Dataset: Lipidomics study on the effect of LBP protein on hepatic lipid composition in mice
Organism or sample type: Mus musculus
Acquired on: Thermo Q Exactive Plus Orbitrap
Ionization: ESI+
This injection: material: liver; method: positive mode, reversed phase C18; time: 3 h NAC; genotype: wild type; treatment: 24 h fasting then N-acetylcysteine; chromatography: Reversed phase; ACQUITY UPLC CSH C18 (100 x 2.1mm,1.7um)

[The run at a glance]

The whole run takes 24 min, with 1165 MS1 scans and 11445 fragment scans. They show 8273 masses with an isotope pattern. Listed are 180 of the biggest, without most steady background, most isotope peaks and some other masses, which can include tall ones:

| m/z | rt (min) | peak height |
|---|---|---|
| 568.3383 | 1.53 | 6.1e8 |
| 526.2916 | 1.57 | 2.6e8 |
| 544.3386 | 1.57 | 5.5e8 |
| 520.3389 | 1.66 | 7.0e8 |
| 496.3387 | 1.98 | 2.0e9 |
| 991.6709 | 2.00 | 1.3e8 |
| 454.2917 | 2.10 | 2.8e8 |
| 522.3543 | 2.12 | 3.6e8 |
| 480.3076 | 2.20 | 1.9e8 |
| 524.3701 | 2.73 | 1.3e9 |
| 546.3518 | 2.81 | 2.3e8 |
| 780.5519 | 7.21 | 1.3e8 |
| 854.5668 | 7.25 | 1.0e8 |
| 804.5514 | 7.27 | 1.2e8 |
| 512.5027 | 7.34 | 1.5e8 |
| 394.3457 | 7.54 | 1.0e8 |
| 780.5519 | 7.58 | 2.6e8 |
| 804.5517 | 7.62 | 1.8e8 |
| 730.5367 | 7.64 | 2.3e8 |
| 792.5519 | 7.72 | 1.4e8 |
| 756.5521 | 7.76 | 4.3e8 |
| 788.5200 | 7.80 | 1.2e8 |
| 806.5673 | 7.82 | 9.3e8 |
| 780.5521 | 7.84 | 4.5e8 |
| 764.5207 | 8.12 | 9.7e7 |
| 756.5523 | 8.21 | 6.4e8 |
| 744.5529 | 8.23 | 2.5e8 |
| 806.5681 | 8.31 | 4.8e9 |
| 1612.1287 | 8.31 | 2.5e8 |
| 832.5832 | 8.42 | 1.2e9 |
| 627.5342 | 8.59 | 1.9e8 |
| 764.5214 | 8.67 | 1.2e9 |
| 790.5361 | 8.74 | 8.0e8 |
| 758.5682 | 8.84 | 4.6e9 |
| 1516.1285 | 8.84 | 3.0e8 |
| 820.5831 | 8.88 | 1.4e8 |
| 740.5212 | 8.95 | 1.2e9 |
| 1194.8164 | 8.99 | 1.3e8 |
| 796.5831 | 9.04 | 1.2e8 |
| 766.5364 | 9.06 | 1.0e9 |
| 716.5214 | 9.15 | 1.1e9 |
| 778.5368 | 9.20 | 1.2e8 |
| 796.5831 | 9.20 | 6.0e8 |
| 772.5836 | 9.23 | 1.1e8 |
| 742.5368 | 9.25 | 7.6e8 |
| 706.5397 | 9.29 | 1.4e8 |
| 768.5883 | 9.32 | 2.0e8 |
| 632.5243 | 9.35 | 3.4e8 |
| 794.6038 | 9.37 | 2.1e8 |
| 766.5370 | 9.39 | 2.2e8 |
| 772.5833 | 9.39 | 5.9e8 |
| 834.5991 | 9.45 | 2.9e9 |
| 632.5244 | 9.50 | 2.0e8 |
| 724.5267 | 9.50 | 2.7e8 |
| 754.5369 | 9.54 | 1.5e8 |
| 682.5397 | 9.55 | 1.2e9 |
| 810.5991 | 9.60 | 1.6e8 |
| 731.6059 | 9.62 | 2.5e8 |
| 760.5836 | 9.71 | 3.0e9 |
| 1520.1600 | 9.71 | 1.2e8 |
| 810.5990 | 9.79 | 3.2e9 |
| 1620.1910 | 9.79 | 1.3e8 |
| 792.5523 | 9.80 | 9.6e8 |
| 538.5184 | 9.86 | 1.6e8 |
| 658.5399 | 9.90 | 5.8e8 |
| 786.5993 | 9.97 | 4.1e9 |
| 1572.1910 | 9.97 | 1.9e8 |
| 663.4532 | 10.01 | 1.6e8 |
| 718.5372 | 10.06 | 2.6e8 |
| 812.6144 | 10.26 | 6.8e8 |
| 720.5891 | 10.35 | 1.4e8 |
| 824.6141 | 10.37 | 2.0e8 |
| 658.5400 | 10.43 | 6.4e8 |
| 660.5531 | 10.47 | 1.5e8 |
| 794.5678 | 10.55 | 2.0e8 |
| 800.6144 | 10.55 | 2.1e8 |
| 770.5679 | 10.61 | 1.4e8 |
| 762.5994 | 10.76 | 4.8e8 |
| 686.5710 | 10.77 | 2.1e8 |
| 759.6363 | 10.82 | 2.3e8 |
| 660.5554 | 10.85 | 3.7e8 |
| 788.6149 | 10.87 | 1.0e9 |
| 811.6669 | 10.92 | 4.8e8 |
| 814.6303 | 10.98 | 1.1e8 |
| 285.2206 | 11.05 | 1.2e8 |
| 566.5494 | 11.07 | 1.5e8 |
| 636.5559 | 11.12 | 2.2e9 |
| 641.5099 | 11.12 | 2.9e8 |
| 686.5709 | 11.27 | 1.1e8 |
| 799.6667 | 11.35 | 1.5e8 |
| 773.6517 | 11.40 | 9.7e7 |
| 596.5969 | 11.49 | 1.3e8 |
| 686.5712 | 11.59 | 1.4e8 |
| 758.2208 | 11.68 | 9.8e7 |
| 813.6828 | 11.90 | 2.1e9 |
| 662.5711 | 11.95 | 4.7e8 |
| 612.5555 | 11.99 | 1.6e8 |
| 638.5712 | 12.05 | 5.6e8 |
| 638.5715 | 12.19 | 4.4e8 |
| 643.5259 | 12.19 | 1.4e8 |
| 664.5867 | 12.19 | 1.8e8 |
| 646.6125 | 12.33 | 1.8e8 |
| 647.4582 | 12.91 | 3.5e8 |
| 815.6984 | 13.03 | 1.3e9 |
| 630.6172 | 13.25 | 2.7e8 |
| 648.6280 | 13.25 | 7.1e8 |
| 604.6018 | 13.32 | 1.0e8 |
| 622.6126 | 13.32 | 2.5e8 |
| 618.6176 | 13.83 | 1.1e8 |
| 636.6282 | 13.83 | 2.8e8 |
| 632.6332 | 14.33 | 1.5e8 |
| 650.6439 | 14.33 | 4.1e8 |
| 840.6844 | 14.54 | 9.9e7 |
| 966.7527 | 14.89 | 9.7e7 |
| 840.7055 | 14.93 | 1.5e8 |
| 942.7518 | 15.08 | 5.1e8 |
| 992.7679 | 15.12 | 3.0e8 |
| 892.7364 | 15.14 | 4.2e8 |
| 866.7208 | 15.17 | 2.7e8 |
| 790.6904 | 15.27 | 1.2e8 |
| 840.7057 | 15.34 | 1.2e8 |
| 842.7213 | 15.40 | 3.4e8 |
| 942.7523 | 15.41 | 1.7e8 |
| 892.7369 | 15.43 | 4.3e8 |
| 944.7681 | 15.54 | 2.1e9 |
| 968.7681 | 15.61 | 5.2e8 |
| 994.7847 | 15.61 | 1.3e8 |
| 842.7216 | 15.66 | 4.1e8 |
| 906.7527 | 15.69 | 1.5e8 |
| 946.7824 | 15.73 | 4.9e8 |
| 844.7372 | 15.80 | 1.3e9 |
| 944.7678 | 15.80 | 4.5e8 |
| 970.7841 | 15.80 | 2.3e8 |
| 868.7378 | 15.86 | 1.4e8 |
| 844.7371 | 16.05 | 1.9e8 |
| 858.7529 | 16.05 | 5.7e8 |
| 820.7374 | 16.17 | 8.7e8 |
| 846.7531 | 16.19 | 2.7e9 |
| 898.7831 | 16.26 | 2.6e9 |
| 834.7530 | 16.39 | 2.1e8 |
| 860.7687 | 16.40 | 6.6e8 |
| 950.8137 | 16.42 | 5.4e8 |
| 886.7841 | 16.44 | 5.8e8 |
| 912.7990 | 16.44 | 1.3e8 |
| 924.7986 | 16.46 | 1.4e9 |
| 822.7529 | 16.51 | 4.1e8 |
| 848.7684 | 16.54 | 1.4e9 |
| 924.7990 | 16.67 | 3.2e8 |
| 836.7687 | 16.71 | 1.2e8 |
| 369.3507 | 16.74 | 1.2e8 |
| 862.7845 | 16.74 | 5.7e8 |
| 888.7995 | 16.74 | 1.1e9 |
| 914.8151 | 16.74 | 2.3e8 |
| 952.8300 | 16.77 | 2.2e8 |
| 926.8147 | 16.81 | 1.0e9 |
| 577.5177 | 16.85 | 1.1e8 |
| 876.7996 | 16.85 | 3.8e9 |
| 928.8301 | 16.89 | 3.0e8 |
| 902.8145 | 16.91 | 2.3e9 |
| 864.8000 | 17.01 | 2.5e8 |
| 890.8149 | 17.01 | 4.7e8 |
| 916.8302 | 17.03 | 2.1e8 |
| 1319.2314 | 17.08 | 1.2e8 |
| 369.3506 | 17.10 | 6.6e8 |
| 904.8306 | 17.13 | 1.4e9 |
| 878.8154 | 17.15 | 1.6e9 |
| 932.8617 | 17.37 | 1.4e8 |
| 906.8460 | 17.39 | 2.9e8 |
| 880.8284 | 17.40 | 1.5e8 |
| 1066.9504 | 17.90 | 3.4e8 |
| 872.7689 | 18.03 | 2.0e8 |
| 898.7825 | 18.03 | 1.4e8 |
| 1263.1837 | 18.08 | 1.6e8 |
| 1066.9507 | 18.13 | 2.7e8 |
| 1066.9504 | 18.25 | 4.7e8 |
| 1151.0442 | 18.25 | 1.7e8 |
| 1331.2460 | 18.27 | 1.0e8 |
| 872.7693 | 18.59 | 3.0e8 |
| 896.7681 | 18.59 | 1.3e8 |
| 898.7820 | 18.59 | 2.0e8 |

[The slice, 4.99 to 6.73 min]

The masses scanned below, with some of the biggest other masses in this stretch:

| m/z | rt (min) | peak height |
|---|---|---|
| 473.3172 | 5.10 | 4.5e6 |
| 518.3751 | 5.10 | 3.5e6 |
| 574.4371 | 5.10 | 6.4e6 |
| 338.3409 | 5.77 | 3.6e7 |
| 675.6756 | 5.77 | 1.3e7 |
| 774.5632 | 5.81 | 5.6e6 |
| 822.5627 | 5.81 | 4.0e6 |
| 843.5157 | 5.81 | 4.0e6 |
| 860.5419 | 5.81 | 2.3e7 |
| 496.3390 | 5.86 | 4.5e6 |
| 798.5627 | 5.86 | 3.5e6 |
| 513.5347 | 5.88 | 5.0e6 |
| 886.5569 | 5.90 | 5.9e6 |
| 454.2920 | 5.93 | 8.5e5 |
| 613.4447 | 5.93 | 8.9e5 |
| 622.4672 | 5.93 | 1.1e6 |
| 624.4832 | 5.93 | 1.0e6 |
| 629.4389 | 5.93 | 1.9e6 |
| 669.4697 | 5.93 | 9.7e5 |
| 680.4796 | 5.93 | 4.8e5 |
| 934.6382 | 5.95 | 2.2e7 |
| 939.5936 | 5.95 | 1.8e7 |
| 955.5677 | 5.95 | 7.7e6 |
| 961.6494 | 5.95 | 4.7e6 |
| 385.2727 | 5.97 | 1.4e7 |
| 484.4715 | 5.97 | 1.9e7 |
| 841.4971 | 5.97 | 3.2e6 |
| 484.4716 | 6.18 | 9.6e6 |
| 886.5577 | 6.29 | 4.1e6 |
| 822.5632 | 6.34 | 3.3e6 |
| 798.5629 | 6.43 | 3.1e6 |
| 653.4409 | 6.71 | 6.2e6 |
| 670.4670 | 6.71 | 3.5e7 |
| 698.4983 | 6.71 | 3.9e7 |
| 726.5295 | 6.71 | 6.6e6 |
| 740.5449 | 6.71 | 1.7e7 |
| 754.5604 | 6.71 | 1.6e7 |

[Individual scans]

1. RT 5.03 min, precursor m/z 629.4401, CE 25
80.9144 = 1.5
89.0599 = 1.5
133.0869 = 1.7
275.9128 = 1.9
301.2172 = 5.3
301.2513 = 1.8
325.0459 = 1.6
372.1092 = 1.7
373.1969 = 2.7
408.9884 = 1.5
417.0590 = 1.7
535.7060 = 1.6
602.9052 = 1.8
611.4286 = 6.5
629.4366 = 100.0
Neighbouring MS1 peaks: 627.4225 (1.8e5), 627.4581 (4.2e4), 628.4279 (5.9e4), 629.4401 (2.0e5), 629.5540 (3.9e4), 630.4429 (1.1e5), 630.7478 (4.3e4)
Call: Small ions: 133.0869 C6H13O3+, 89.0599 C4H9O2+. Commonly read as 133.0869 (polyethylene glycol unit), 89.0599 (polyethylene glycol unit), though other structures fit.

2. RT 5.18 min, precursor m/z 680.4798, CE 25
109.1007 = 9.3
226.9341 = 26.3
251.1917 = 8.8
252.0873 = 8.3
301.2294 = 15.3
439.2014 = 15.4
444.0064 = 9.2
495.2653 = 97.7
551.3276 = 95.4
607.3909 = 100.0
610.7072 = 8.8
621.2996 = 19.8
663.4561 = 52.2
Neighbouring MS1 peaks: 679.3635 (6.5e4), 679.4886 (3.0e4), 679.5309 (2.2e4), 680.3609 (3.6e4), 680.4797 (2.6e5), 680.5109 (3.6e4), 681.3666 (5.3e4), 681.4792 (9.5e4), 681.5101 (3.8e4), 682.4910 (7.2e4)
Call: Likely Tris(2,4-di-tert-butylphenyl)phosphate, CC(C)(C)c1ccc(OP(=O)(Oc2ccc(C(C)(C)C)cc2C(C)(C)C)Oc2ccc(C(C)(C)C)cc2C(C)(C)C)c(C(C)(C)C)c1 or a close isomer (C42H63O4P, [M+NH4]+). (p = 0.74). Likely class: Organic phosphoric acids and derivatives.
Candidates for C42H63O4P [M+NH4]+, with the chance of each: Tris(2,4-di-tert-butylphenyl)phosphate, CC(C)(C)c1ccc(OP(=O)(Oc2ccc(C(C)(C)C)cc2C(C)(C)C)Oc2ccc(C(C)(C)C)cc2C(C)(C)C)c(C(C)(C)C)c1, p=0.35; tris(3,5-ditert-butylphenyl) phosphate, CC(C)(C)c1cc(OP(=O)(Oc2cc(C(C)(C)C)cc(C(C)(C)C)c2)Oc2cc(C(C)(C)C)cc(C(C)(C)C)c2)cc(C(C)(C)C)c1, p=0.04; none of these, p=0.61
Fragment ions: 109.1007 C8H13+; 495.2653 C30H40O4P+ loss of C12H27N; 551.3276 C34H48O4P+ loss of C8H19N; 607.3909 C38H56O4P+ loss of C4H11N; 663.4561 C42H64O4P+ loss of NH3

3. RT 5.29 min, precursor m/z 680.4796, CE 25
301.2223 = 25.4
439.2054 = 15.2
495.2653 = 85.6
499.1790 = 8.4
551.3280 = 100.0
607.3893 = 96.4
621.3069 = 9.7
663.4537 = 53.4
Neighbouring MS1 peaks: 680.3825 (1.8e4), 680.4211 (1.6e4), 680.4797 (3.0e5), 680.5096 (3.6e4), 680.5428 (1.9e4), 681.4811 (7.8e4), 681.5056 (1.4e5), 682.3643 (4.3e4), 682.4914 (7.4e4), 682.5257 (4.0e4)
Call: Likely Tris(2,4-di-tert-butylphenyl)phosphate, CC(C)(C)c1ccc(OP(=O)(Oc2ccc(C(C)(C)C)cc2C(C)(C)C)Oc2ccc(C(C)(C)C)cc2C(C)(C)C)c(C(C)(C)C)c1 or a close isomer (C42H63O4P, [M+NH4]+). (p = 0.75). Likely class: Organic phosphoric acids and derivatives.
Candidates for C42H63O4P [M+NH4]+, with the chance of each: Tris(2,4-di-tert-butylphenyl)phosphate, CC(C)(C)c1ccc(OP(=O)(Oc2ccc(C(C)(C)C)cc2C(C)(C)C)Oc2ccc(C(C)(C)C)cc2C(C)(C)C)c(C(C)(C)C)c1, p=0.35; tris(3,5-ditert-butylphenyl) phosphate, CC(C)(C)c1cc(OP(=O)(Oc2cc(C(C)(C)C)cc(C(C)(C)C)c2)Oc2cc(C(C)(C)C)cc(C(C)(C)C)c2)cc(C(C)(C)C)c1, p=0.04; none of these, p=0.61
Fragment ions: 439.2054 C26H32O4P+; 495.2653 C30H40O4P+ loss of C12H27N; 551.3280 C34H48O4P+ loss of C8H19N; 663.4537 C42H64O4P+ loss of NH3

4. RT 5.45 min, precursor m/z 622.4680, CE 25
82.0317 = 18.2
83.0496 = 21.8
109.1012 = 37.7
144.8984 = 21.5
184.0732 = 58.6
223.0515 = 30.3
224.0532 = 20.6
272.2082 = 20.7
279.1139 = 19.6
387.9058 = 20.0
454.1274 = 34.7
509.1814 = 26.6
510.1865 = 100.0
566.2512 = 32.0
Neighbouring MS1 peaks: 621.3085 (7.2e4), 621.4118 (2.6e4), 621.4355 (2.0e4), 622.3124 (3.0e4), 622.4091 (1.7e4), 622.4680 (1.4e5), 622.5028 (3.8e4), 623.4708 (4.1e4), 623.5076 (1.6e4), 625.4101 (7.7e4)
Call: Small ions: 109.1012 C8H13+, 83.0496 C5H7O+.

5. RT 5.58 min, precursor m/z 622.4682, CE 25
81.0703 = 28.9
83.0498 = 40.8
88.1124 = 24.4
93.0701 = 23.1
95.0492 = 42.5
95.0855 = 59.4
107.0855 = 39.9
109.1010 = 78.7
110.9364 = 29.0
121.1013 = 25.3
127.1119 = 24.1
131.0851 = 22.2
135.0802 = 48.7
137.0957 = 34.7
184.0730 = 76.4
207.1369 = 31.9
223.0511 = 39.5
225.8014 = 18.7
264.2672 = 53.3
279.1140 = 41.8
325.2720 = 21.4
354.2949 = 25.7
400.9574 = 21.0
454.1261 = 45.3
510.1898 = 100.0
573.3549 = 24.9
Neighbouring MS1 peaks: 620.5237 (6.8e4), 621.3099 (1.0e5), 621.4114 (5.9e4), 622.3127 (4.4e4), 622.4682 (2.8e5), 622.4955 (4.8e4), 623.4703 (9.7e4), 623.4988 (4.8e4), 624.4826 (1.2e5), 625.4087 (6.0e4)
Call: Small ions: 127.1119 C8H15O+, 121.1013 C9H13+, 109.1010 C8H13+, 107.0855 C8H11+, 95.0855 C7H11+, 95.0492 C6H7O+, 93.0701 C7H9+, 88.1124 C5H14N+, 83.0498 C5H7O+, 81.0703 C6H9+.

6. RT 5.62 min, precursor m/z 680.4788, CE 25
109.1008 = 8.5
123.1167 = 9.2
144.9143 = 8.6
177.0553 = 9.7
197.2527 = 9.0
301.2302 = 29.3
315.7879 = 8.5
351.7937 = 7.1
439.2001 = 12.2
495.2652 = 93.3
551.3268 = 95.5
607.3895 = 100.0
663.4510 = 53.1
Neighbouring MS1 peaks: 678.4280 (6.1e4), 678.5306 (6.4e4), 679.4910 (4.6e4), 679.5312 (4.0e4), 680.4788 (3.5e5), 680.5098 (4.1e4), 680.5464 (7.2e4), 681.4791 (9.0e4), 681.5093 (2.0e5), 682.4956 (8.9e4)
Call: Likely Tris(2,4-di-tert-butylphenyl)phosphate, CC(C)(C)c1ccc(OP(=O)(Oc2ccc(C(C)(C)C)cc2C(C)(C)C)Oc2ccc(C(C)(C)C)cc2C(C)(C)C)c(C(C)(C)C)c1 or a close isomer (C42H63O4P, [M+NH4]+). (p = 0.74). Likely class: Organic phosphoric acids and derivatives.
Candidates for C42H63O4P [M+NH4]+, with the chance of each: Tris(2,4-di-tert-butylphenyl)phosphate, CC(C)(C)c1ccc(OP(=O)(Oc2ccc(C(C)(C)C)cc2C(C)(C)C)Oc2ccc(C(C)(C)C)cc2C(C)(C)C)c(C(C)(C)C)c1, p=0.35; tris(3,5-ditert-butylphenyl) phosphate, CC(C)(C)c1cc(OP(=O)(Oc2cc(C(C)(C)C)cc(C(C)(C)C)c2)Oc2cc(C(C)(C)C)cc(C(C)(C)C)c2)cc(C(C)(C)C)c1, p=0.04; none of these, p=0.61
Fragment ions: 109.1008 C8H13+; 123.1167 C9H15+; 495.2652 C30H40O4P+ loss of C12H27N; 607.3895 C38H56O4P+ loss of C4H11N

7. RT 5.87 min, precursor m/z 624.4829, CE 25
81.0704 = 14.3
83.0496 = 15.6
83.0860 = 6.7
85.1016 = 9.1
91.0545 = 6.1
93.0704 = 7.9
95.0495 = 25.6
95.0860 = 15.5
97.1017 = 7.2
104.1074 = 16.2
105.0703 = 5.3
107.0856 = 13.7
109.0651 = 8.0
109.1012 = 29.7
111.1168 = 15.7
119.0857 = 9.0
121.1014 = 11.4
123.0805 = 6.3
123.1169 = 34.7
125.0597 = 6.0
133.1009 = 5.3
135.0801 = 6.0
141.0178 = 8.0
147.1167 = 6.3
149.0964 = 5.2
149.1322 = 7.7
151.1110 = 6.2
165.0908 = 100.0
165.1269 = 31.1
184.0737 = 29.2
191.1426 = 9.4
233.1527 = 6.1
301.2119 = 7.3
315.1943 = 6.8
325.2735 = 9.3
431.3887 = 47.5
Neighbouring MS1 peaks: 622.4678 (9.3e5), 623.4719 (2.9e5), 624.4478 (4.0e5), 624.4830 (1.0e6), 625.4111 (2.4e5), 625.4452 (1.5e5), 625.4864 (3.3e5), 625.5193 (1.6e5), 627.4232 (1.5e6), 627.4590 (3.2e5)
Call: Precursor ion composition C36H66NO7+; no structure assigned.
Fragment ions: 81.0704 C6H9+; 83.0496 C5H7O+; 83.0860 C6H11+; 85.1016 C6H13+; 91.0545 C7H7+; 93.0704 C7H9+; 95.0495 C6H7O+; 95.0860 C7H11+; 97.1017 C7H13+; 105.0703 C8H9+; 107.0856 C8H11+; 109.0651 C7H9O+; 109.1012 C8H13+; 111.1168 C8H15+; 119.0857 C9H11+; 121.1014 C9H13+; 123.0805 C8H11O+; 123.1169 C9H15+; 125.0597 C7H9O2+; 133.1009 C10H13+; 135.0801 C9H11O+; 141.0178 C6H5O4+; 147.1167 C11H15+; 149.0964 C10H13O+; 149.1322 C11H17+; 165.0908 C10H13O2+; 165.1269 C11H17O+; 191.1426 C13H19O+; 325.2735 C20H37O3+; 431.3887 C29H51O2+ loss of C7H15NO5

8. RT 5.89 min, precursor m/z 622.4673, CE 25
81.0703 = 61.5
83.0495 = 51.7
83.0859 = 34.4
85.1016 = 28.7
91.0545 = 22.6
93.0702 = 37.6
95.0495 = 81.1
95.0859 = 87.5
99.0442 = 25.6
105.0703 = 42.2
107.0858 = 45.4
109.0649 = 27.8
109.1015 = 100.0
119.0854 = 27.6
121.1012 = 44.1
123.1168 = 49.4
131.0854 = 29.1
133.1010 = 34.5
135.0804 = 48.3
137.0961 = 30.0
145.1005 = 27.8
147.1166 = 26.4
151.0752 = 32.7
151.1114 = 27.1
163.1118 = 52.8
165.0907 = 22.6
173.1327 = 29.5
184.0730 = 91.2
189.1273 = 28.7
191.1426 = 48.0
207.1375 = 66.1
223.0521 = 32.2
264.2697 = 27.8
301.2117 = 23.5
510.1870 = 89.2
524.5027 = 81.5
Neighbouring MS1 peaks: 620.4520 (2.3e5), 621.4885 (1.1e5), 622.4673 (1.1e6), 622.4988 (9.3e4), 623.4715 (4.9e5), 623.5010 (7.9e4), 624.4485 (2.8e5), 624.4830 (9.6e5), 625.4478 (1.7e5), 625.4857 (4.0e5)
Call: Small ions: 173.1327 C13H17+, 147.1166 C11H15+, 133.1010 C10H13+, 131.0854 C10H11+, 123.1168 C9H15+, 121.1012 C9H13+, 119.0854 C9H11+, 109.1015 C8H13+, 109.0649 C7H9O+, 107.0858 C8H11+, 105.0703 C8H9+, 99.0442 C5H7O2+, 95.0859 C7H11+, 95.0495 C6H7O+, 93.0702 C7H9+, 91.0545 C7H7+, 85.1016 C6H13+, 83.0859 C6H11+, 83.0495 C5H7O+, 81.0703 C6H9+. Commonly read as 91.0545 (benzyl or tropylium), though other structures fit.

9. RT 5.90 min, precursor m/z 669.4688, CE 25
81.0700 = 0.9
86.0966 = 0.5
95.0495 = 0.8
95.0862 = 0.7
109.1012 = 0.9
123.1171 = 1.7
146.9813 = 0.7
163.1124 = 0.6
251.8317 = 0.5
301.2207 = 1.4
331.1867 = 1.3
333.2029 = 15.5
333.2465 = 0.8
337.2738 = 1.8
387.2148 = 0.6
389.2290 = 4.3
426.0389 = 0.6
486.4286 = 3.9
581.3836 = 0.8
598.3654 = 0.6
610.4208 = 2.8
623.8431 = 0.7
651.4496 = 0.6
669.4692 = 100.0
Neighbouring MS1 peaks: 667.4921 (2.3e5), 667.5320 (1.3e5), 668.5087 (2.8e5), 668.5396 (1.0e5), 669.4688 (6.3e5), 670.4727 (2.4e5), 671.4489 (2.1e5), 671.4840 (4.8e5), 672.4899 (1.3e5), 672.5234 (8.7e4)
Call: Best ion formula, uncertain: C39H66NaO7+. This spectrum alone may not be enough to confirm it. (p = 0.54).
Fragment ions: 81.0700 C6H9+; 95.0495 C6H7O+; 95.0862 C7H11+; 109.1012 C8H13+; 123.1171 C9H15+; 163.1124 C11H15O+; 333.2029 C18H30NaO4+; 337.2738 C21H37O3+; 389.2290 C21H34NaO5+; 581.3836 C34H54NaO6+ loss of C5H12O; 610.4208 C36H59NaO6+•; 669.4692 C39H66NaO7+ (precursor)

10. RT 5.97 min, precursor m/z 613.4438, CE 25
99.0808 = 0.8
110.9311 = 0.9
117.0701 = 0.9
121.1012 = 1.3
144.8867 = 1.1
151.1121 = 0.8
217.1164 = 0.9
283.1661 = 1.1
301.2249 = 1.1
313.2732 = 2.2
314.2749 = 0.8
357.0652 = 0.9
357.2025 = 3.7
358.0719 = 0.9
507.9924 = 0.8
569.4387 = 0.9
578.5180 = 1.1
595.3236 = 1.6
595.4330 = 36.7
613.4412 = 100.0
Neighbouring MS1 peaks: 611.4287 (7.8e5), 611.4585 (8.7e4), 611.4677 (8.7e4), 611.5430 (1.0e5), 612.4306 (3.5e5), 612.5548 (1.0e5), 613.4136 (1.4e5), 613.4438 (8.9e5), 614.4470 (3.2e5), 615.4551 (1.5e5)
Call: Tentative formulas, best first: C33H61N2O8+, score 0.33.

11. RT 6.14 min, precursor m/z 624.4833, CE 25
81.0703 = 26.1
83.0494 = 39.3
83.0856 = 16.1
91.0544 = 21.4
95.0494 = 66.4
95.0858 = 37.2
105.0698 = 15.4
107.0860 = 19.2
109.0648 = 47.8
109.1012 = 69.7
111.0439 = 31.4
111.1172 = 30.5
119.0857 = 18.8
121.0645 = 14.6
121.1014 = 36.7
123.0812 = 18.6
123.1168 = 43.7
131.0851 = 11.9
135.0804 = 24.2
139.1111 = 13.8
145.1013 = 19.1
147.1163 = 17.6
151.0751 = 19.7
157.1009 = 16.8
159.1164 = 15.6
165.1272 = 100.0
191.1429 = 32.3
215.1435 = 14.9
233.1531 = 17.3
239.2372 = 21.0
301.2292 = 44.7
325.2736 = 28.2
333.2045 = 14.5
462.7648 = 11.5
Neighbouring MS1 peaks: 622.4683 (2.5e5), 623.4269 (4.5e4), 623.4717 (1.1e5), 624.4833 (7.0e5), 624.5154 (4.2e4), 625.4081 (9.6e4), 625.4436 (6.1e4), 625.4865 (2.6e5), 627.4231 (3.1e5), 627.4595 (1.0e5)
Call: Tentative formulas, best first: C36H66NO7+, score 0.88. If C36H66NO7+: fragment formulas: 325.2736 C20H37O3+, 239.2372 C16H31O+, 233.1531 C15H21O2+, 215.1435 C15H19O+, 191.1429 C13H19O+, 165.1272 C11H17O+, 159.1164 C12H15+, 157.1009 C12H13+, 151.0751 C9H11O2+, 147.1163 C11H15+, 145.1013 C11H13+, 139.1111 C9H15O+, 135.0804 C9H11O+, 131.0851 C10H11+, 123.1168 C9H15+, 123.0812 C8H11O+, 121.1014 C9H13+, 121.0645 C8H9O+, 119.0857 C9H11+, 111.1172 C8H15+, 111.0439 C6H7O2+, 109.1012 C8H13+, 109.0648 C7H9O+, 107.0860 C8H11+, 105.0698 C8H9+, 95.0858 C7H11+, 95.0494 C6H7O+, 91.0544 C7H7+, 83.0856 C6H11+, 83.0494 C5H7O+, 81.0703 C6H9+.

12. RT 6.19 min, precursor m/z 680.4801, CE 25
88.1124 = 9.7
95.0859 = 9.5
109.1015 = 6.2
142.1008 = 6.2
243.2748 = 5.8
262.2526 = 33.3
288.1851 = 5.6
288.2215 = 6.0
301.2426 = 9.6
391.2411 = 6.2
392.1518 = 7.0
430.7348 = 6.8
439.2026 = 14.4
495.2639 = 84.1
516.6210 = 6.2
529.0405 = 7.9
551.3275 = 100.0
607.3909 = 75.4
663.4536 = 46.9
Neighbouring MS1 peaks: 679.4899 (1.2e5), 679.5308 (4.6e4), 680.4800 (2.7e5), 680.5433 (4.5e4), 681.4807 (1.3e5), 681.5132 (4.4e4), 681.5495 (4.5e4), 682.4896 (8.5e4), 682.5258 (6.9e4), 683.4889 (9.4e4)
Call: Ion formula C42H67NO4P+; adduct and structure open. (p = 0.91). Likely class: Organic phosphoric acids and derivatives.
Fragment ions: 95.0859 C7H11+; 109.1015 C8H13+; 262.2526 C18H32N+; 391.2411 C23H36O3P+; 439.2026 C26H32O4P+; 551.3275 C34H48O4P+ loss of C8H19N; 607.3909 C38H56O4P+ loss of C4H11N; 663.4536 C42H64O4P+ loss of NH3

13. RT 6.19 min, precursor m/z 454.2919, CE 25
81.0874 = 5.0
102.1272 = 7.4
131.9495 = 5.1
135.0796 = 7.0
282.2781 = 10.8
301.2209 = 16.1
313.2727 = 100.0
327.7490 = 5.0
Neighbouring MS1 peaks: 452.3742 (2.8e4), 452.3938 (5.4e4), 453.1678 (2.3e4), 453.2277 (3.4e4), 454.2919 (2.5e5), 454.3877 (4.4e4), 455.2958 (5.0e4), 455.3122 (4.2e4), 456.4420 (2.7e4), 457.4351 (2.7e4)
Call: Fragments are those of a lysophosphatidylethanolamine. Mass fits LPE 16:0, C21H44NO7P, as [M+H]+.
Fragment ions: 102.1272 C6H16N+

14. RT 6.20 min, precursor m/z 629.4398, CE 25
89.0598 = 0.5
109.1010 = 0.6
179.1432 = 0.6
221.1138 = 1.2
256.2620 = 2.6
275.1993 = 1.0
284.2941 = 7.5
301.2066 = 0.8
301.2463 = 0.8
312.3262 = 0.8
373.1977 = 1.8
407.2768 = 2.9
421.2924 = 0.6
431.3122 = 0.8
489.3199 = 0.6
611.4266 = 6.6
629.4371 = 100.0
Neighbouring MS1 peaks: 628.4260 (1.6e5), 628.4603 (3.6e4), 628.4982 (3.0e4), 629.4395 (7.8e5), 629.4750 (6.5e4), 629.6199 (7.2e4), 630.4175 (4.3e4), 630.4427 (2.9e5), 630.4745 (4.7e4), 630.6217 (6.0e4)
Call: Small ions: 109.1010 C8H13+, 89.0598 C4H9O2+.

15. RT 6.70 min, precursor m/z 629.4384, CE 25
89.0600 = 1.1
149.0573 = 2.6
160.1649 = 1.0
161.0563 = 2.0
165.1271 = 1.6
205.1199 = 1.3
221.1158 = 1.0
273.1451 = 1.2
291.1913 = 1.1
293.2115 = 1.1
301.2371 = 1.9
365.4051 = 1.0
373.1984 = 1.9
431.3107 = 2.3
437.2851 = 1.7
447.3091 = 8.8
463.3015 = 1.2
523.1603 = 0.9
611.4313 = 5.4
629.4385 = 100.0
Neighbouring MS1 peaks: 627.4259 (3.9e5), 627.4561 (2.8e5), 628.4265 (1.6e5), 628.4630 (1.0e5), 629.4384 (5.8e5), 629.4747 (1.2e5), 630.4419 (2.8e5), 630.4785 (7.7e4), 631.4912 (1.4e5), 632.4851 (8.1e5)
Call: Mass differences fit H2O to 611.4313. Small ions: 89.0600 C4H9O2+.

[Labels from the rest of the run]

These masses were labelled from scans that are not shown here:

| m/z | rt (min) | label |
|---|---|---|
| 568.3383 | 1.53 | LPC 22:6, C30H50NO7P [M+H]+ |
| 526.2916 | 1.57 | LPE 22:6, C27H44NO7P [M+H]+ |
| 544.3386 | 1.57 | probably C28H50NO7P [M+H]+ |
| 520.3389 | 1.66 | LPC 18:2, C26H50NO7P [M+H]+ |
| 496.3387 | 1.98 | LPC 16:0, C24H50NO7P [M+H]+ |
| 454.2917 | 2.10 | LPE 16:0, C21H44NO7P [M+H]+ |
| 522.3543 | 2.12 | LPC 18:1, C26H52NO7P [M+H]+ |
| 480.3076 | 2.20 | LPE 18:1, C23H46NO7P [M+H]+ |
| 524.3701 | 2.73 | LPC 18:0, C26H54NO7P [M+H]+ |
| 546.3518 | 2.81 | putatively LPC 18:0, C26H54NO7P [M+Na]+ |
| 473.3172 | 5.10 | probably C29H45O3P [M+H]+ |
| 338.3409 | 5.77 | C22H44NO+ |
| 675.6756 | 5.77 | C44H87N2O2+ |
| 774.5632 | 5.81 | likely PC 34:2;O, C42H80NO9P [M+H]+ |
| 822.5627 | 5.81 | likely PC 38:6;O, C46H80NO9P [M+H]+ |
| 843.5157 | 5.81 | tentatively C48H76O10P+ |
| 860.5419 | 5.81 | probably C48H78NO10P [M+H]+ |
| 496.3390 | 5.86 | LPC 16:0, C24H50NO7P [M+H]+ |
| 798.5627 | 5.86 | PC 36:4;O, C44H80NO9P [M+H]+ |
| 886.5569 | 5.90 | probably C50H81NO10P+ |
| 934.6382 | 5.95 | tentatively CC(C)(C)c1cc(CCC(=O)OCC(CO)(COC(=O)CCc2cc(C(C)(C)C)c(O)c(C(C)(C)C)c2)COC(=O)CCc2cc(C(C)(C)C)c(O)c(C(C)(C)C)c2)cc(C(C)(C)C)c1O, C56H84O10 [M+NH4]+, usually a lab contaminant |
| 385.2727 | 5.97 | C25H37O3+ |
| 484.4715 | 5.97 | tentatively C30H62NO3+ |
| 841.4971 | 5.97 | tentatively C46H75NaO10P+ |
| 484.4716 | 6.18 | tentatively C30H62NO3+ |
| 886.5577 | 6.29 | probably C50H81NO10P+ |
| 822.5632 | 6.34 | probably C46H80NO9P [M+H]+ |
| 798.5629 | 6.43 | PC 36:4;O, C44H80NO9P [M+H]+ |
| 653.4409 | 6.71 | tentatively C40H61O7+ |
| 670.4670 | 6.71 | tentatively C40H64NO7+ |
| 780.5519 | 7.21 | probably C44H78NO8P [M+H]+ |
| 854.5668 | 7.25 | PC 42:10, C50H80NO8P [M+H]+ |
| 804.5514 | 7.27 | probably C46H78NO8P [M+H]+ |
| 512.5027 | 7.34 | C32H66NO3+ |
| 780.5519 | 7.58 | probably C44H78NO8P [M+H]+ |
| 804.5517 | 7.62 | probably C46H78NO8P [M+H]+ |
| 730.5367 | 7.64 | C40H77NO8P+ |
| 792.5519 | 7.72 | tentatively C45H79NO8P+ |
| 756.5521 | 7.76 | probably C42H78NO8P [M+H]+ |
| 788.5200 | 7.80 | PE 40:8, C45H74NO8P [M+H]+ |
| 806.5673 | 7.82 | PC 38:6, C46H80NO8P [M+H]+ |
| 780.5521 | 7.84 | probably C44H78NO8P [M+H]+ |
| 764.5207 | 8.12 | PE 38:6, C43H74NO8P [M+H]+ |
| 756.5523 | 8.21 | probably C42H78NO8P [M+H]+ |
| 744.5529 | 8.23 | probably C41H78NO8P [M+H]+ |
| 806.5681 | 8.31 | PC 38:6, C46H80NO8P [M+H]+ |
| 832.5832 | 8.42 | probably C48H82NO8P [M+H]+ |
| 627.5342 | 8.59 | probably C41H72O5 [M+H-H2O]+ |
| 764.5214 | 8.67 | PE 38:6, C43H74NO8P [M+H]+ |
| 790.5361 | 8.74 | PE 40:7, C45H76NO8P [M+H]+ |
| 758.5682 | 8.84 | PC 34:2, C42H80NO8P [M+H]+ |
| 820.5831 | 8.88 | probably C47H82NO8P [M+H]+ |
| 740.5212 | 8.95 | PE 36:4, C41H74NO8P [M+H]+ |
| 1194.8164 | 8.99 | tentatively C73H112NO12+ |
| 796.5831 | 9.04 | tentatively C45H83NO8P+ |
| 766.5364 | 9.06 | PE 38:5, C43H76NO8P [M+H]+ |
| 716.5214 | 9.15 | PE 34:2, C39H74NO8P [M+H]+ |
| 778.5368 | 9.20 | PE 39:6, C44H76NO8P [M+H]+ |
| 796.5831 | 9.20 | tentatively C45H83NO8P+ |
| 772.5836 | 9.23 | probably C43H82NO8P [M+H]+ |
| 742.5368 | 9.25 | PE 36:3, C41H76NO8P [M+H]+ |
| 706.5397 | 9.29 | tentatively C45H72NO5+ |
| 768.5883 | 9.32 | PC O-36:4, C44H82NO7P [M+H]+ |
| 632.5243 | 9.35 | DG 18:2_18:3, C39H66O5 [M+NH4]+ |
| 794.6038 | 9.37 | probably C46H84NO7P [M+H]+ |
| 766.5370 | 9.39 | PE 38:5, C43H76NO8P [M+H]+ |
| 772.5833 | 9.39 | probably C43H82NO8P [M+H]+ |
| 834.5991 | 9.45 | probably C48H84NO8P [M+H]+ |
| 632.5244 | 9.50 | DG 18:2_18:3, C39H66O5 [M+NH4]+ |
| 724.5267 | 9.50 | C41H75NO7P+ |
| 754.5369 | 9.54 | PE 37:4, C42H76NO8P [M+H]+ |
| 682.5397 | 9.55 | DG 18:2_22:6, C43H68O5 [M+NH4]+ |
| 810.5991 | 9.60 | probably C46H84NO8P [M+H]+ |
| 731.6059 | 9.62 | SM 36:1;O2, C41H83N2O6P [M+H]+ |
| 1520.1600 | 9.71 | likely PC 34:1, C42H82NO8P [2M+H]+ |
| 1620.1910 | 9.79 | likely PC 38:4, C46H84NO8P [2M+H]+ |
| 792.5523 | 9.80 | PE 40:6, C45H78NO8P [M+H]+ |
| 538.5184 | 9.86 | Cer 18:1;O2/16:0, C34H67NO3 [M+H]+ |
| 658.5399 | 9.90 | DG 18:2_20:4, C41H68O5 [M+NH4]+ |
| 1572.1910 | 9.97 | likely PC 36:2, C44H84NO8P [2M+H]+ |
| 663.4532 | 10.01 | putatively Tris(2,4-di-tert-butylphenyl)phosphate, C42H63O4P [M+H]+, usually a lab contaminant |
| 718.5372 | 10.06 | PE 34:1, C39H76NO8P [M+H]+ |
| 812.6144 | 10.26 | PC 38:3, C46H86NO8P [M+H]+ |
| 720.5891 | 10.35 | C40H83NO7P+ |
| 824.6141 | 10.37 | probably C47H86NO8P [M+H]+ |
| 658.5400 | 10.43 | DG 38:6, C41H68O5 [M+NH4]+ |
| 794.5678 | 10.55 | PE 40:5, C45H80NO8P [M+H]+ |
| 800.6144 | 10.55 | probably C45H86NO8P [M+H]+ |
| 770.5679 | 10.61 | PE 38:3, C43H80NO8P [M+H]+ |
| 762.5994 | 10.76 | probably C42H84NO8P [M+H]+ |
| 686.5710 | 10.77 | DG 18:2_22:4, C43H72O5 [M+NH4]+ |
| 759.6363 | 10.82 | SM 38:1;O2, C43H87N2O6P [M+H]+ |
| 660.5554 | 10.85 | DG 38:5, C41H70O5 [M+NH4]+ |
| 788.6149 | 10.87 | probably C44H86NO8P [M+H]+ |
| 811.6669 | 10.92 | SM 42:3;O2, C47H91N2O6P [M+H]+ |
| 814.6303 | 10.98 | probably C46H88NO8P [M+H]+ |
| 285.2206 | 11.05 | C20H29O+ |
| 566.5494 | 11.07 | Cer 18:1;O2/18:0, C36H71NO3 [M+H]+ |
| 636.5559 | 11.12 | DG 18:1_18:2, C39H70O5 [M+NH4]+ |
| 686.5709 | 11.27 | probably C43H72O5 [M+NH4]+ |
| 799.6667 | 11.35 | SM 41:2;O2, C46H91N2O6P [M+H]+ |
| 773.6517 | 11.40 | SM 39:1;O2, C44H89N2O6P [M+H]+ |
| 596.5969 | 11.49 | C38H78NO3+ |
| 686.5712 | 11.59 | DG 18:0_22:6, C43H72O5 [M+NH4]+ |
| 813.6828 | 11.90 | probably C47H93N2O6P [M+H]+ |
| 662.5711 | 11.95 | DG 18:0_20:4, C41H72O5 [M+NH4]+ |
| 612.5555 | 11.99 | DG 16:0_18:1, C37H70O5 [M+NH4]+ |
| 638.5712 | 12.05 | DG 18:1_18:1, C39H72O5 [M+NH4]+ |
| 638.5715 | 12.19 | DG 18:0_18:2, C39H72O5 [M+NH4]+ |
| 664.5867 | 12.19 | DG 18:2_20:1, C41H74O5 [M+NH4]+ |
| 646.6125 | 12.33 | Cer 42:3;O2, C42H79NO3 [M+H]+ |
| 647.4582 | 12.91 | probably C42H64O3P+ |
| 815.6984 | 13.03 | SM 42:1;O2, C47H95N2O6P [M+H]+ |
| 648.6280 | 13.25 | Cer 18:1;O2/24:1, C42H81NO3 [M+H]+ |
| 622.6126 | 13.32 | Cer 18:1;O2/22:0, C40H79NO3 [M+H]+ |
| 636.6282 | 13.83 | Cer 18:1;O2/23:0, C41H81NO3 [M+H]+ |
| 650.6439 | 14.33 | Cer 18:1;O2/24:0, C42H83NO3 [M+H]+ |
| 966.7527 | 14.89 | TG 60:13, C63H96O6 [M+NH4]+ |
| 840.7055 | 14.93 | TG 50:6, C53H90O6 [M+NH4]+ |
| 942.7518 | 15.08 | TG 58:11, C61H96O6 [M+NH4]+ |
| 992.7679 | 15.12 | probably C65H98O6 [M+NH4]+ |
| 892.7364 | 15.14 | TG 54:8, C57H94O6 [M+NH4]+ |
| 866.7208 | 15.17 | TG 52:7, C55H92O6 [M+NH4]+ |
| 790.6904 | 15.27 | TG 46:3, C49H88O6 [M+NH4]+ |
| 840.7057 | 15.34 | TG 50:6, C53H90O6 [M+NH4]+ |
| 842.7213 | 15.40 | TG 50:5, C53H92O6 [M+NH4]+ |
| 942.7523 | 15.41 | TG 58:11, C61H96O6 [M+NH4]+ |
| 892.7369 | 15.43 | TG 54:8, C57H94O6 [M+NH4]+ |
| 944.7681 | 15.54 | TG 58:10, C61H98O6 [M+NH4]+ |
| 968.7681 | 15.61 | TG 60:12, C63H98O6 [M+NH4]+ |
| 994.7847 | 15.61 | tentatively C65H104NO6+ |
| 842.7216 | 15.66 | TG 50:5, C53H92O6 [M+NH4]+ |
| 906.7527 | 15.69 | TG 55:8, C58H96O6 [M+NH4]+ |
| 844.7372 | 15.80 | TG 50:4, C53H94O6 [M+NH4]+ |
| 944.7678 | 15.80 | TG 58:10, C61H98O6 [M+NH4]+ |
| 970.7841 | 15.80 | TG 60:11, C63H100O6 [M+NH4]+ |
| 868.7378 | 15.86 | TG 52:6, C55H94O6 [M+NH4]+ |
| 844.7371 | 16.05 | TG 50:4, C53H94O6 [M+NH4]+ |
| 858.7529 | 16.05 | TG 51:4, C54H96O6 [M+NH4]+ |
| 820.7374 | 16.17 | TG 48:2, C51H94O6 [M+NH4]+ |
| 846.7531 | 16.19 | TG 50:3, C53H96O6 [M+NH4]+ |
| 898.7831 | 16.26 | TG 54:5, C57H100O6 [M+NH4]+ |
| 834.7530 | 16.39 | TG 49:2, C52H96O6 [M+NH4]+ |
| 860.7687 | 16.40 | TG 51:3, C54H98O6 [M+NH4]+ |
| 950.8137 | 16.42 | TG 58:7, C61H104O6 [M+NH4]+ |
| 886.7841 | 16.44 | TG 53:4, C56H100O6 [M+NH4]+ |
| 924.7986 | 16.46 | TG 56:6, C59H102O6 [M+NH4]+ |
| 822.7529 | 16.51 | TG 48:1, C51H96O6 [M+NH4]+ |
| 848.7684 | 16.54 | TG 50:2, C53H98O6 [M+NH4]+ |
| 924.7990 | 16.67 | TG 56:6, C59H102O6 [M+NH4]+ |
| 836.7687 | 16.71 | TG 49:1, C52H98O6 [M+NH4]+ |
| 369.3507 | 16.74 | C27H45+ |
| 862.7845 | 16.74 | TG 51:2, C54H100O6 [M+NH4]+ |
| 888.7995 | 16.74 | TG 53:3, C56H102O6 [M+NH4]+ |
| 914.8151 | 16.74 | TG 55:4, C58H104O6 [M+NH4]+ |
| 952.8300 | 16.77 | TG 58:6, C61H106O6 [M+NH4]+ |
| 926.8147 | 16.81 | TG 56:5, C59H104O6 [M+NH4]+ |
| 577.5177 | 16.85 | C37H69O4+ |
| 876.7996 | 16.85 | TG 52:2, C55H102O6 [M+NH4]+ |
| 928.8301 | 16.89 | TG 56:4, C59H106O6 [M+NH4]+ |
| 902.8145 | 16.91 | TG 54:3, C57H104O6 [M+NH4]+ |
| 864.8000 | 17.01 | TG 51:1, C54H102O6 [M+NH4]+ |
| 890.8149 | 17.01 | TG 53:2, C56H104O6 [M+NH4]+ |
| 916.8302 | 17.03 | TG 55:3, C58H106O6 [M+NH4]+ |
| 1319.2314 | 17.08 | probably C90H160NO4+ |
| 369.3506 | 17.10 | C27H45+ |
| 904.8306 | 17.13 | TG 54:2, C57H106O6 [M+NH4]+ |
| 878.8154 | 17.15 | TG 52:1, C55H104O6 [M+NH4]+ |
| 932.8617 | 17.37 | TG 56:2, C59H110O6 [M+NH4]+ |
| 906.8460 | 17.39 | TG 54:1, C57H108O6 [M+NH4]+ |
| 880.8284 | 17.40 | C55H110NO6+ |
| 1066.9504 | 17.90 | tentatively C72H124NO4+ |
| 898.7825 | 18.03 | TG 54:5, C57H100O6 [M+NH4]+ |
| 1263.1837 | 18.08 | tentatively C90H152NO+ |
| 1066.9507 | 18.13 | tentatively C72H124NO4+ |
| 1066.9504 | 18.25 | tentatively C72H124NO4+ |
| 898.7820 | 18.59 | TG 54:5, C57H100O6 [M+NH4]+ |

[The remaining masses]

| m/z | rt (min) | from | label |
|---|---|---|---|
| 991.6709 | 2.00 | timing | probably [2M+H]+ of the molecule that gives 496.3387 (LPC 16:0) |
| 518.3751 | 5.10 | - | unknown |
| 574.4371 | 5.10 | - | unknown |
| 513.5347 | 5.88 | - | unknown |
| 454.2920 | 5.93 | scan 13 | LPE 16:0, C21H44NO7P [M+H]+ |
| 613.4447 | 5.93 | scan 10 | unknown |
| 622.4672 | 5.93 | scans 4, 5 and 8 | unknown |
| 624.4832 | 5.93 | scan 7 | C36H66NO7+ |
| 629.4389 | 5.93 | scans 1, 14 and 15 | unknown |
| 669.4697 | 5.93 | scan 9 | tentatively C39H66NaO7+ |
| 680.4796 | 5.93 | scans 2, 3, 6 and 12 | likely Tris(2,4-di-tert-butylphenyl)phosphate or an isomer, C42H63O4P [M+NH4]+, usually a lab contaminant |
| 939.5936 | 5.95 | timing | probably [M+Na]+ of the molecule that gives 934.6382 (C56H84O10), usually a lab contaminant |
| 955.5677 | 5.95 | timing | probably [M+K]+ of the molecule that gives 934.6382 (C56H84O10), usually a lab contaminant |
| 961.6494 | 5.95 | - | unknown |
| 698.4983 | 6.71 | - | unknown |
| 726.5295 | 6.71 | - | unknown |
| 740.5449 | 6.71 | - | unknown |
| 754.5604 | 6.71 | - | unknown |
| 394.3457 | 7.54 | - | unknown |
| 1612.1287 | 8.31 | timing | probably [2M+H]+ of the molecule that gives 806.5681 (PC 38:6) |
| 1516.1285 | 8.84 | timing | probably [2M+H]+ of the molecule that gives 758.5682 (PC 34:2) |
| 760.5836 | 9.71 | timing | probably [M+H]+ of the molecule that gives 1520.1600 (likely PC 34:1) |
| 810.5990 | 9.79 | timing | probably [M+H]+ of the molecule that gives 1620.1910 (likely PC 38:4) |
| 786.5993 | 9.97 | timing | probably [M+H]+ of the molecule that gives 1572.1910 (likely PC 36:2) |
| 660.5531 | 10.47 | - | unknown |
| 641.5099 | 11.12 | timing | probably [M+Na]+ of the molecule that gives 636.5559 (DG 18:1_18:2) |
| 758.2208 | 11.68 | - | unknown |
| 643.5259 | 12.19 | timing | probably [M+Na]+ of the molecule that gives 638.5715 (DG 18:0_18:2) |
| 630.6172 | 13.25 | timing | probably [M+H-H2O]+ of the molecule that gives 648.6280 (Cer 18:1;O2/24:1) |
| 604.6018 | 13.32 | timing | probably [M+H-H2O]+ of the molecule that gives 622.6126 (Cer 18:1;O2/22:0) |
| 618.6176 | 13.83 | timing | probably [M+H-H2O]+ of the molecule that gives 636.6282 (Cer 18:1;O2/23:0) |
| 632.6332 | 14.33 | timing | probably [M+H-H2O]+ of the molecule that gives 650.6439 (Cer 18:1;O2/24:0) |
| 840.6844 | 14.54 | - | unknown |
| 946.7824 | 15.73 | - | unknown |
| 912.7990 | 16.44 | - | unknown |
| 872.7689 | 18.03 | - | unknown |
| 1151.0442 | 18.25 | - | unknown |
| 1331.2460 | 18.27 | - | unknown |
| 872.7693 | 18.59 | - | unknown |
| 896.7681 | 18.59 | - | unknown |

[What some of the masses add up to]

- At 1.98 min, 2 masses probably come from one molecule, LPC 16:0 (C24H50NO7P): 496.3387 [M+H]+ and 991.6709 [2M+H]+.
- At 5.95 min, 3 masses probably come from one molecule, tentatively CC(C)(C)c1cc(CCC(=O)OCC(CO)(COC(=O)CCc2cc(C(C)(C)C)c(O)c(C(C)(C)C)c2)COC(=O)CCc2cc(C(C)(C)C)c(O)c(C(C)(C)C)c2)cc(C(C)(C)C)c1O (C56H84O10), usually a lab contaminant: 934.6382 [M+NH4]+, 939.5936 [M+Na]+ and 955.5677 [M+K]+.
- At 8.31 min, 2 masses probably come from one molecule, PC 38:6 (C46H80NO8P): 806.5681 [M+H]+ and 1612.1287 [2M+H]+.
- At 8.84 min, 2 masses probably come from one molecule, PC 34:2 (C42H80NO8P): 758.5682 [M+H]+ and 1516.1285 [2M+H]+.
- At 9.71 min, 2 masses probably come from one molecule, likely PC 34:1 (C42H82NO8P): 1520.1600 [2M+H]+ and 760.5836 [M+H]+.
- At 9.79 min, 2 masses probably come from one molecule, likely PC 38:4 (C46H84NO8P): 1620.1910 [2M+H]+ and 810.5990 [M+H]+.
- At 9.97 min, 2 masses probably come from one molecule, likely PC 36:2 (C44H84NO8P): 1572.1910 [2M+H]+ and 786.5993 [M+H]+.
- At 11.12 min, 2 masses probably come from one molecule, DG 18:1_18:2 (C39H70O5): 636.5559 [M+NH4]+ and 641.5099 [M+Na]+.
- At 12.19 min, 2 masses probably come from one molecule, DG 18:0_18:2 (C39H72O5): 638.5715 [M+NH4]+ and 643.5259 [M+Na]+.
- At 13.25 min, 2 masses probably come from one molecule, Cer 18:1;O2/24:1 (C42H81NO3): 648.6280 [M+H]+ and 630.6172 [M+H-H2O]+.
- At 13.32 min, 2 masses probably come from one molecule, Cer 18:1;O2/22:0 (C40H79NO3): 622.6126 [M+H]+ and 604.6018 [M+H-H2O]+.
- At 13.83 min, 2 masses probably come from one molecule, Cer 18:1;O2/23:0 (C41H81NO3): 636.6282 [M+H]+ and 618.6176 [M+H-H2O]+.
- At 14.33 min, 2 masses probably come from one molecule, Cer 18:1;O2/24:0 (C42H83NO3): 650.6439 [M+H]+ and 632.6332 [M+H-H2O]+.